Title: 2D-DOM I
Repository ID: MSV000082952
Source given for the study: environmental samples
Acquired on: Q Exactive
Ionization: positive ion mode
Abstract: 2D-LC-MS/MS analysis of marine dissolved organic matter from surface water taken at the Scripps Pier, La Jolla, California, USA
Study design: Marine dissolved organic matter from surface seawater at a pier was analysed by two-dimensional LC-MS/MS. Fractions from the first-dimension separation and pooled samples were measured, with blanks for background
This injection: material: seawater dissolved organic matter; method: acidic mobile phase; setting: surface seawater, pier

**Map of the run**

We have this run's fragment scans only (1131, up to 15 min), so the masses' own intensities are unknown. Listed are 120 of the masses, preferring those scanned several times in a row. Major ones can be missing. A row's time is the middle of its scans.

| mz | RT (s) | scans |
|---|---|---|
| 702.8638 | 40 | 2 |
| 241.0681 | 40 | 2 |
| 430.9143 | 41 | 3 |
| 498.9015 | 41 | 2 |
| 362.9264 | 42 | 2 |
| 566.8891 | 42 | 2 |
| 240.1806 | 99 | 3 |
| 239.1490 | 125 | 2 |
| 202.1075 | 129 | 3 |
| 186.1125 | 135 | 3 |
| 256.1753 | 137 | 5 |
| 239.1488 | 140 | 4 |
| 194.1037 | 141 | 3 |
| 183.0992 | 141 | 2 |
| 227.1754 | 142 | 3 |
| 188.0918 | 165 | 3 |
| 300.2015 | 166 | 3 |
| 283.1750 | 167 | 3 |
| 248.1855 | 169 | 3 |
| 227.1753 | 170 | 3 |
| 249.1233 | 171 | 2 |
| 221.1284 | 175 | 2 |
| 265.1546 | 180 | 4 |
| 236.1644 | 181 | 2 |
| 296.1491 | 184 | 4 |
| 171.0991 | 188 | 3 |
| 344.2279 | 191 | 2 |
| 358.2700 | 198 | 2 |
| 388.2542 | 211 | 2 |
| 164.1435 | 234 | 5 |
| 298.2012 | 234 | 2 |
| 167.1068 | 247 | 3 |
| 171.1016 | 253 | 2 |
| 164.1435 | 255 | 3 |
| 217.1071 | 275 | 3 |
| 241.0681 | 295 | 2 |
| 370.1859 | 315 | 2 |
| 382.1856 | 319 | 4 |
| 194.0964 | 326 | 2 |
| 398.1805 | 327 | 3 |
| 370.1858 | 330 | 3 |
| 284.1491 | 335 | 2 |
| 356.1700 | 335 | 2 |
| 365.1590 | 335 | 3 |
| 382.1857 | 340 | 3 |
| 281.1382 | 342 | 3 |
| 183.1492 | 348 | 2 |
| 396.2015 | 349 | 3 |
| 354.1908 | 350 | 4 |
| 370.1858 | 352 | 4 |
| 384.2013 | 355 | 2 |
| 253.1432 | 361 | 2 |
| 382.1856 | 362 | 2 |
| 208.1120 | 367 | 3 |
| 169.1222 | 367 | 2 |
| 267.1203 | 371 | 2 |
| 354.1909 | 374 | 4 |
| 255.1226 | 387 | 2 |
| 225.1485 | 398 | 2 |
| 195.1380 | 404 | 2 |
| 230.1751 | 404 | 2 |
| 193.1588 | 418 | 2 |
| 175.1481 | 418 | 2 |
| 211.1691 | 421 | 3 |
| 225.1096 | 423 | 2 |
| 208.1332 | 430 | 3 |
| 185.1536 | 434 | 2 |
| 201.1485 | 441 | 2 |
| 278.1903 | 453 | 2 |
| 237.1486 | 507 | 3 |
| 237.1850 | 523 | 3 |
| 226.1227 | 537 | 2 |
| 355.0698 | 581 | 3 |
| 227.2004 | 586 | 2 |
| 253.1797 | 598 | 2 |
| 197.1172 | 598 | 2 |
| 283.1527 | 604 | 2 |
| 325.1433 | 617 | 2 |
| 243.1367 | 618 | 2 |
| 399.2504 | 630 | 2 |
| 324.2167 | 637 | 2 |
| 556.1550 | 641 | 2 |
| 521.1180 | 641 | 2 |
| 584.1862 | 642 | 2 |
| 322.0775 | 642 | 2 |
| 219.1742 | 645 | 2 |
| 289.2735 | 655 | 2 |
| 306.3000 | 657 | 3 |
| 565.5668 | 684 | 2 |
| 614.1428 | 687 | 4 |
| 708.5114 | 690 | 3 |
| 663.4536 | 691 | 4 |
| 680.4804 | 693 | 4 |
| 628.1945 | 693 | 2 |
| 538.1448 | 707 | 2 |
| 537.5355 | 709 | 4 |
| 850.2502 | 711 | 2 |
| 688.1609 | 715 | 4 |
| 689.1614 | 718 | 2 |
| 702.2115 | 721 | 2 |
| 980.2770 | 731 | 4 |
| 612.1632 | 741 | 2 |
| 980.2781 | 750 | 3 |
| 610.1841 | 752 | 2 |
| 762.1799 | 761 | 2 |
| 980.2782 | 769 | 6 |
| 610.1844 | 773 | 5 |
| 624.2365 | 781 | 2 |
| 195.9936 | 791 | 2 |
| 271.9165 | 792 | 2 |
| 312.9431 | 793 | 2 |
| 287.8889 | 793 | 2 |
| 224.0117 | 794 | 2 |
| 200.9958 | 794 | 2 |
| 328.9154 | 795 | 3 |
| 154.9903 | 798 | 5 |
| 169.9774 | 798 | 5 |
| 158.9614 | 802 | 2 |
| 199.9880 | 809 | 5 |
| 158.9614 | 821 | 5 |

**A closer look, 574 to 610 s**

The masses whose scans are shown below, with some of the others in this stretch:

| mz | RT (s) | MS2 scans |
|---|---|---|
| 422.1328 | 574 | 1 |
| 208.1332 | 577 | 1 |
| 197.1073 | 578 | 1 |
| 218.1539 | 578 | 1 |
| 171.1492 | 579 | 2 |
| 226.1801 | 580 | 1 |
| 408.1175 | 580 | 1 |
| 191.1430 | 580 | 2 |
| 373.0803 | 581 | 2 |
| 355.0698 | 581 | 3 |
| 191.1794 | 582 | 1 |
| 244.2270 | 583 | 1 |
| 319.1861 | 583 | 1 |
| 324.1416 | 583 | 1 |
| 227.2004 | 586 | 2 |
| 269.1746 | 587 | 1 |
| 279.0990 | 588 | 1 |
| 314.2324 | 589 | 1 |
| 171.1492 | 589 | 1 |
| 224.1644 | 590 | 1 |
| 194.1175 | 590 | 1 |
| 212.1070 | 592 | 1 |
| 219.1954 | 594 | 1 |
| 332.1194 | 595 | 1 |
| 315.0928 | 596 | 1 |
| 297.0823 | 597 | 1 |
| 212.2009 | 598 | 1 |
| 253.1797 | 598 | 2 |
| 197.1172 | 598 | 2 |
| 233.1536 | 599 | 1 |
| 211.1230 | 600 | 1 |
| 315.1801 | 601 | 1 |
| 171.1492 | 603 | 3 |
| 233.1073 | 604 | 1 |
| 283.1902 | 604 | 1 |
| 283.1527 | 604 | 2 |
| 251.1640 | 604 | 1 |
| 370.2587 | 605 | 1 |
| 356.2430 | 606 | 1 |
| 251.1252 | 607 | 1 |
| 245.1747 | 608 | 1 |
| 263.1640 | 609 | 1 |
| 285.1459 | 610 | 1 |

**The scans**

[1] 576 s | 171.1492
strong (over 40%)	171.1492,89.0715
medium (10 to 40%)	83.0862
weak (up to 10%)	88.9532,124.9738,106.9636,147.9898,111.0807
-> Fragment formulas: 89.0715 C3H9N2O+, 83.0862 C6H11+. Ion C9H19N2O+, likely [M+H]+ of C9H18N2O; structure open. (p = 0.92).
Chance of each structure for C9H18N2O [M+H]+:
- 2-amino-N-cyclohexylpropanamide, CC(N)C(=O)NC1CCCCC1: 6%
- 2-(methylamino)-N-(1-methylcyclopentyl)acetamide, CNCC(=O)NC1(C)CCCC1: 4%
- 1-Cyclohexyl-3-ethylurea, CCNC(=O)NC1CCCCC1: 4%
- none of these: 86%

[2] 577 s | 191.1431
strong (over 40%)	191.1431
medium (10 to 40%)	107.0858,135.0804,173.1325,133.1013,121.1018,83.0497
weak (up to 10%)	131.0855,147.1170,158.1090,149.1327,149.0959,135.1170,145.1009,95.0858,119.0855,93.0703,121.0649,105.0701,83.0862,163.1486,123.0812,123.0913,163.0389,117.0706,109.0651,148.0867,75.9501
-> Fragments: 173.1325 C13H17+, 135.0804 C9H11O+, 107.0858 C8H11+. The ion is C13H19O+. (p = 1.00)

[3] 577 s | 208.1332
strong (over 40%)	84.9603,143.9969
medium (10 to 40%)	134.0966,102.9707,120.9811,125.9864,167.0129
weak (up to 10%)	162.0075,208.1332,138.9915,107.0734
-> Best ion formula, uncertain: C12H18NO2+. Some main peaks are unassigned, so the spectrum may be mixed.

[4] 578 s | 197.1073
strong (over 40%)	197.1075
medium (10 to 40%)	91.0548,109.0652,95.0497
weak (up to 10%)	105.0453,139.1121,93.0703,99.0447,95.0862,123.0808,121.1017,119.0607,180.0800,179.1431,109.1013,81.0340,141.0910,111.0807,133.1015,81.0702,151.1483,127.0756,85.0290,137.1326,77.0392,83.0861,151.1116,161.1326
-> Losses from the precursor: C6H6 to 119.0607. Low-mass fragments fit 121.1017 C9H13+, 105.0453 C6H5N2+, 95.0862 C7H11+, 93.0703 C7H9+, 91.0548 C7H7+. Possible markers: 91.0548 (benzyl or tropylium).

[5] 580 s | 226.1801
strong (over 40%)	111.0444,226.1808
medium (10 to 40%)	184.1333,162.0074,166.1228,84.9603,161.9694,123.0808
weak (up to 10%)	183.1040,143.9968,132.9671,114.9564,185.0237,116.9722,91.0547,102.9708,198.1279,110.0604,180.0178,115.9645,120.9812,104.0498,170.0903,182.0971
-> Losses from the precursor: C3H6 to 184.1333. Ion C13H24NO2+, likely [M+H]+ of C13H23NO2; structure open. (p = 0.80)

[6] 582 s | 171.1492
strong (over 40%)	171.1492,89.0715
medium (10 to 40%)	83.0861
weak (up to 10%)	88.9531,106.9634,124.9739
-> Ion C9H19N2O+, likely [M+H]+ of C9H18N2O; structure open. (p = 0.92).
Chance of each structure for C9H18N2O [M+H]+:
- 2-amino-N-cyclohexylpropanamide, CC(N)C(=O)NC1CCCCC1: 6%
- 2-(methylamino)-N-(1-methylcyclopentyl)acetamide, CNCC(=O)NC1(C)CCCC1: 4%
- 1-Cyclohexyl-3-ethylurea, CCNC(=O)NC1CCCCC1: 4%
- none of these: 86%

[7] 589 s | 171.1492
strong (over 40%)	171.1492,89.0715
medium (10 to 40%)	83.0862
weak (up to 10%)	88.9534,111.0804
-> Ion C9H19N2O+, likely [M+H]+ of C9H18N2O; structure open. (p = 0.92).
Chance of each structure for C9H18N2O [M+H]+:
- 2-amino-N-cyclohexylpropanamide, CC(N)C(=O)NC1CCCCC1: 6%
- 2-(methylamino)-N-(1-methylcyclopentyl)acetamide, CNCC(=O)NC1(C)CCCC1: 4%
- 1-Cyclohexyl-3-ethylurea, CCNC(=O)NC1CCCCC1: 4%
- none of these: 86%

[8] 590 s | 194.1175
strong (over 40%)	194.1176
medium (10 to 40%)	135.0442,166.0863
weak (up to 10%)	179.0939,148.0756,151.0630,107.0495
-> The ion is C11H16NO2+. (p = 1.00).
Chance of each structure:
- Ethyl 4-(dimethylamino)benzoate, CCOC(=O)c1ccc(N(C)C)cc1 as [M+H]+: 24%
- 2-ethoxy-4-[1-hydroxy-2-(methylamino)ethyl]phenol, CCOc1cc(C(O)CNC)ccc1O as [M+H-H2O]+: 7%
- none of these: 69%

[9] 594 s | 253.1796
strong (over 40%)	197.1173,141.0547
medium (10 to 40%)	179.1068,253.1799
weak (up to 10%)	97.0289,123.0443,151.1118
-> Ion C15H25O3+, likely [M+H]+ of C15H24O3; structure open. (p = 0.94).
Chance of each structure for C15H24O3 [M+H]+:
- 5,7-ditert-butyl-8-oxabicyclo[3.2.1]octane-3,6-dione, CC(C)(C)C1C(=O)C2(C(C)(C)C)CC(=O)CC1O2: 9%
- CC(C)(C)CC(=O)C=CC=CC(=O)OC(C)(C)C (in silico): 4%
- none of these: 87%

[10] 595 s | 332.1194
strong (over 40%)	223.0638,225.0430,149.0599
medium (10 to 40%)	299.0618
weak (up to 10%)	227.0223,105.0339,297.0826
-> Likely siloxane background ion. (p = 0.95)

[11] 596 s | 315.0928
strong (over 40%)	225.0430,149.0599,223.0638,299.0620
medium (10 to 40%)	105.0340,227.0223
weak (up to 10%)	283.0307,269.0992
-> Likely siloxane background ion. (p = 0.95)

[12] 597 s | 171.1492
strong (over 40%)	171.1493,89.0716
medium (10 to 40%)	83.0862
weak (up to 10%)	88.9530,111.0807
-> Assigned product ions: 89.0716 C3H9N2O+, 83.0862 C6H11+. Ion C9H19N2O+, likely [M+H]+ of C9H18N2O; structure open. (p = 0.93).
Chance of each structure for C9H18N2O [M+H]+:
- 2-amino-N-cyclohexylpropanamide, CC(N)C(=O)NC1CCCCC1: 6%
- 2-(methylamino)-N-(1-methylcyclopentyl)acetamide, CNCC(=O)NC1(C)CCCC1: 4%
- 1-Cyclohexyl-3-ethylurea, CCNC(=O)NC1CCCCC1: 4%
- none of these: 86%

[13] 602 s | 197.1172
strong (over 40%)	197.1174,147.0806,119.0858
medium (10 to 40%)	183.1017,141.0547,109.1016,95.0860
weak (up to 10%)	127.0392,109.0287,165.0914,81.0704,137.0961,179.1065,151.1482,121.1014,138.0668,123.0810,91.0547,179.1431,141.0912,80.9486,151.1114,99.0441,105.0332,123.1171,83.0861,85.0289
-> The ion is C11H17O3+. (p = 0.99)

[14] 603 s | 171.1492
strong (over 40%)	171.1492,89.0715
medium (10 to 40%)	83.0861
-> Fragments: 89.0715 C3H9N2O+, 83.0861 C6H11+. Ion C9H19N2O+, likely [M+H]+ of C9H18N2O; structure open. (p = 0.93).
Chance of each structure for C9H18N2O [M+H]+:
- 2-amino-N-cyclohexylpropanamide, CC(N)C(=O)NC1CCCCC1: 6%
- 2-(methylamino)-N-(1-methylcyclopentyl)acetamide, CNCC(=O)NC1(C)CCCC1: 4%
- 1-Cyclohexyl-3-ethylurea, CCNC(=O)NC1CCCCC1: 4%
- none of these: 86%

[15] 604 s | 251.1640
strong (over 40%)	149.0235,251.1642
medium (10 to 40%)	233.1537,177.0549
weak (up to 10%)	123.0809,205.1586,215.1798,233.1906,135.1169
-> Losses from the precursor: H2O to 233.1537. Fragment formulas: 233.1537 C15H21O2+, 123.0809 C8H11O+. Ion C15H23O3+, likely [M+H]+ of C15H22O3; structure open.

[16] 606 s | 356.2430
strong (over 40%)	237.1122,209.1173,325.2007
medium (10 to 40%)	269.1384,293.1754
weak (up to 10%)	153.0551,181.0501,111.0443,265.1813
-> Losses from the precursor: CH5N to 325.2007. Best ion formula, uncertain: C19H34NO5+. This ion alone may not settle the call.

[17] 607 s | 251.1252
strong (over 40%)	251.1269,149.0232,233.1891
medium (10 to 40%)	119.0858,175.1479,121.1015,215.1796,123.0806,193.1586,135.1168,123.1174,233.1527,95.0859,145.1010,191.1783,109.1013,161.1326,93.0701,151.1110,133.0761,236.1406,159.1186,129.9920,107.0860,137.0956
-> Best ion formula, uncertain: C12H20NaO4+. This spectrum alone may not be enough to confirm it.

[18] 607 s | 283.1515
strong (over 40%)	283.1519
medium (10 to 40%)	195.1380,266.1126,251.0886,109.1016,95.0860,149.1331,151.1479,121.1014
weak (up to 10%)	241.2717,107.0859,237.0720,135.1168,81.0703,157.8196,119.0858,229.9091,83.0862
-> The ion is C13H24NaO5+. This ion alone may not settle the call. (p = 0.91)

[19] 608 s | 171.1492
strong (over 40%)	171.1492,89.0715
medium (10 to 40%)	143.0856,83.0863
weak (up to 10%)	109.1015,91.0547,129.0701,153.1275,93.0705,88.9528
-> Ion C9H19N2O+, likely [M+H]+ of C9H18N2O; structure open. (p = 0.89).
Chance of each structure for C9H18N2O [M+H]+:
- 2-amino-N-cyclohexylpropanamide, CC(N)C(=O)NC1CCCCC1: 6%
- 2-(methylamino)-N-(1-methylcyclopentyl)acetamide, CNCC(=O)NC1(C)CCCC1: 4%
- 1-Cyclohexyl-3-ethylurea, CCNC(=O)NC1CCCCC1: 4%
- none of these: 86%

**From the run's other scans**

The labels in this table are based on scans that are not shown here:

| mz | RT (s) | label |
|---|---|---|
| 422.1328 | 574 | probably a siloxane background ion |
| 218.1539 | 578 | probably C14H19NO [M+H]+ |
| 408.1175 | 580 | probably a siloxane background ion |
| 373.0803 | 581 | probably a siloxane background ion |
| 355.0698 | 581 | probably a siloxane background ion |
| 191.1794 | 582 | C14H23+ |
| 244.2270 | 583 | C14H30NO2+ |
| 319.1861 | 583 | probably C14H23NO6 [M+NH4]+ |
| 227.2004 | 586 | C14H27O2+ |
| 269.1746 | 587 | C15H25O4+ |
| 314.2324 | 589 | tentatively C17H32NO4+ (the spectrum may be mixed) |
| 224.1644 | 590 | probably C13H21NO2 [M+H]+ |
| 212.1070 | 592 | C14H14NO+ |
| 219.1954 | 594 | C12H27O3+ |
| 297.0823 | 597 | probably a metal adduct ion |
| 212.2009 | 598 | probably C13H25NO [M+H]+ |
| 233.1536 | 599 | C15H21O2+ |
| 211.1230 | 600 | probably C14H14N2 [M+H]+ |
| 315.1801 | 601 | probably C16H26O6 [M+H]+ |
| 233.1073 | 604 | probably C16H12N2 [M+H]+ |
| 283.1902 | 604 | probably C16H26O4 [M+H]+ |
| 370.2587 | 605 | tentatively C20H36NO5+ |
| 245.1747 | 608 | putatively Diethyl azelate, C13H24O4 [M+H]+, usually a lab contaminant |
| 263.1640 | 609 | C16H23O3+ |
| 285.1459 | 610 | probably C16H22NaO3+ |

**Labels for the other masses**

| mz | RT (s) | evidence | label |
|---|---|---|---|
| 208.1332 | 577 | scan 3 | tentatively C12H18NO2+ (the spectrum may be mixed) |
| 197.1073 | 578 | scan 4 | no label |
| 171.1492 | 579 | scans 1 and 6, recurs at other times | probably C9H18N2O [M+H]+ (perhaps background, or a peak's tail) |
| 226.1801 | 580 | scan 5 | probably C13H23NO2 [M+H]+ |
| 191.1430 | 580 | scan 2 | C13H19O+ |
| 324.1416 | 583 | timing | probably [M+Na]+ of the molecule that gives 319.1861 (C14H23NO6) |
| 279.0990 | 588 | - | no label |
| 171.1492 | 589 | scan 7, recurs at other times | probably C9H18N2O [M+H]+ (perhaps background, or a peak's tail) |
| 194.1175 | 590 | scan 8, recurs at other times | C11H16NO2+ (perhaps background, or a peak's tail) |
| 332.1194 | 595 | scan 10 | probably a siloxane background ion |
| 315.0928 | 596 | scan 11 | probably a siloxane background ion |
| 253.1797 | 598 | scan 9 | probably C15H24O3 [M+H]+ |
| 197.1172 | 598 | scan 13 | C11H17O3+ |
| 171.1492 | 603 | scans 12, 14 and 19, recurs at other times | probably C9H18N2O [M+H]+ (perhaps background, or a peak's tail) |
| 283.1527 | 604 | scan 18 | probably C13H24NaO5+ |
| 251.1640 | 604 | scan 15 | probably C15H22O3 [M+H]+ |
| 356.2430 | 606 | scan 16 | tentatively C19H34NO5+ |
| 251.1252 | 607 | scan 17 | tentatively C12H20NaO4+ |

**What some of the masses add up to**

- At 583 s, 2 masses probably come from one molecule, C14H23NO6: 319.1861 [M+NH4]+ and 324.1416 [M+Na]+.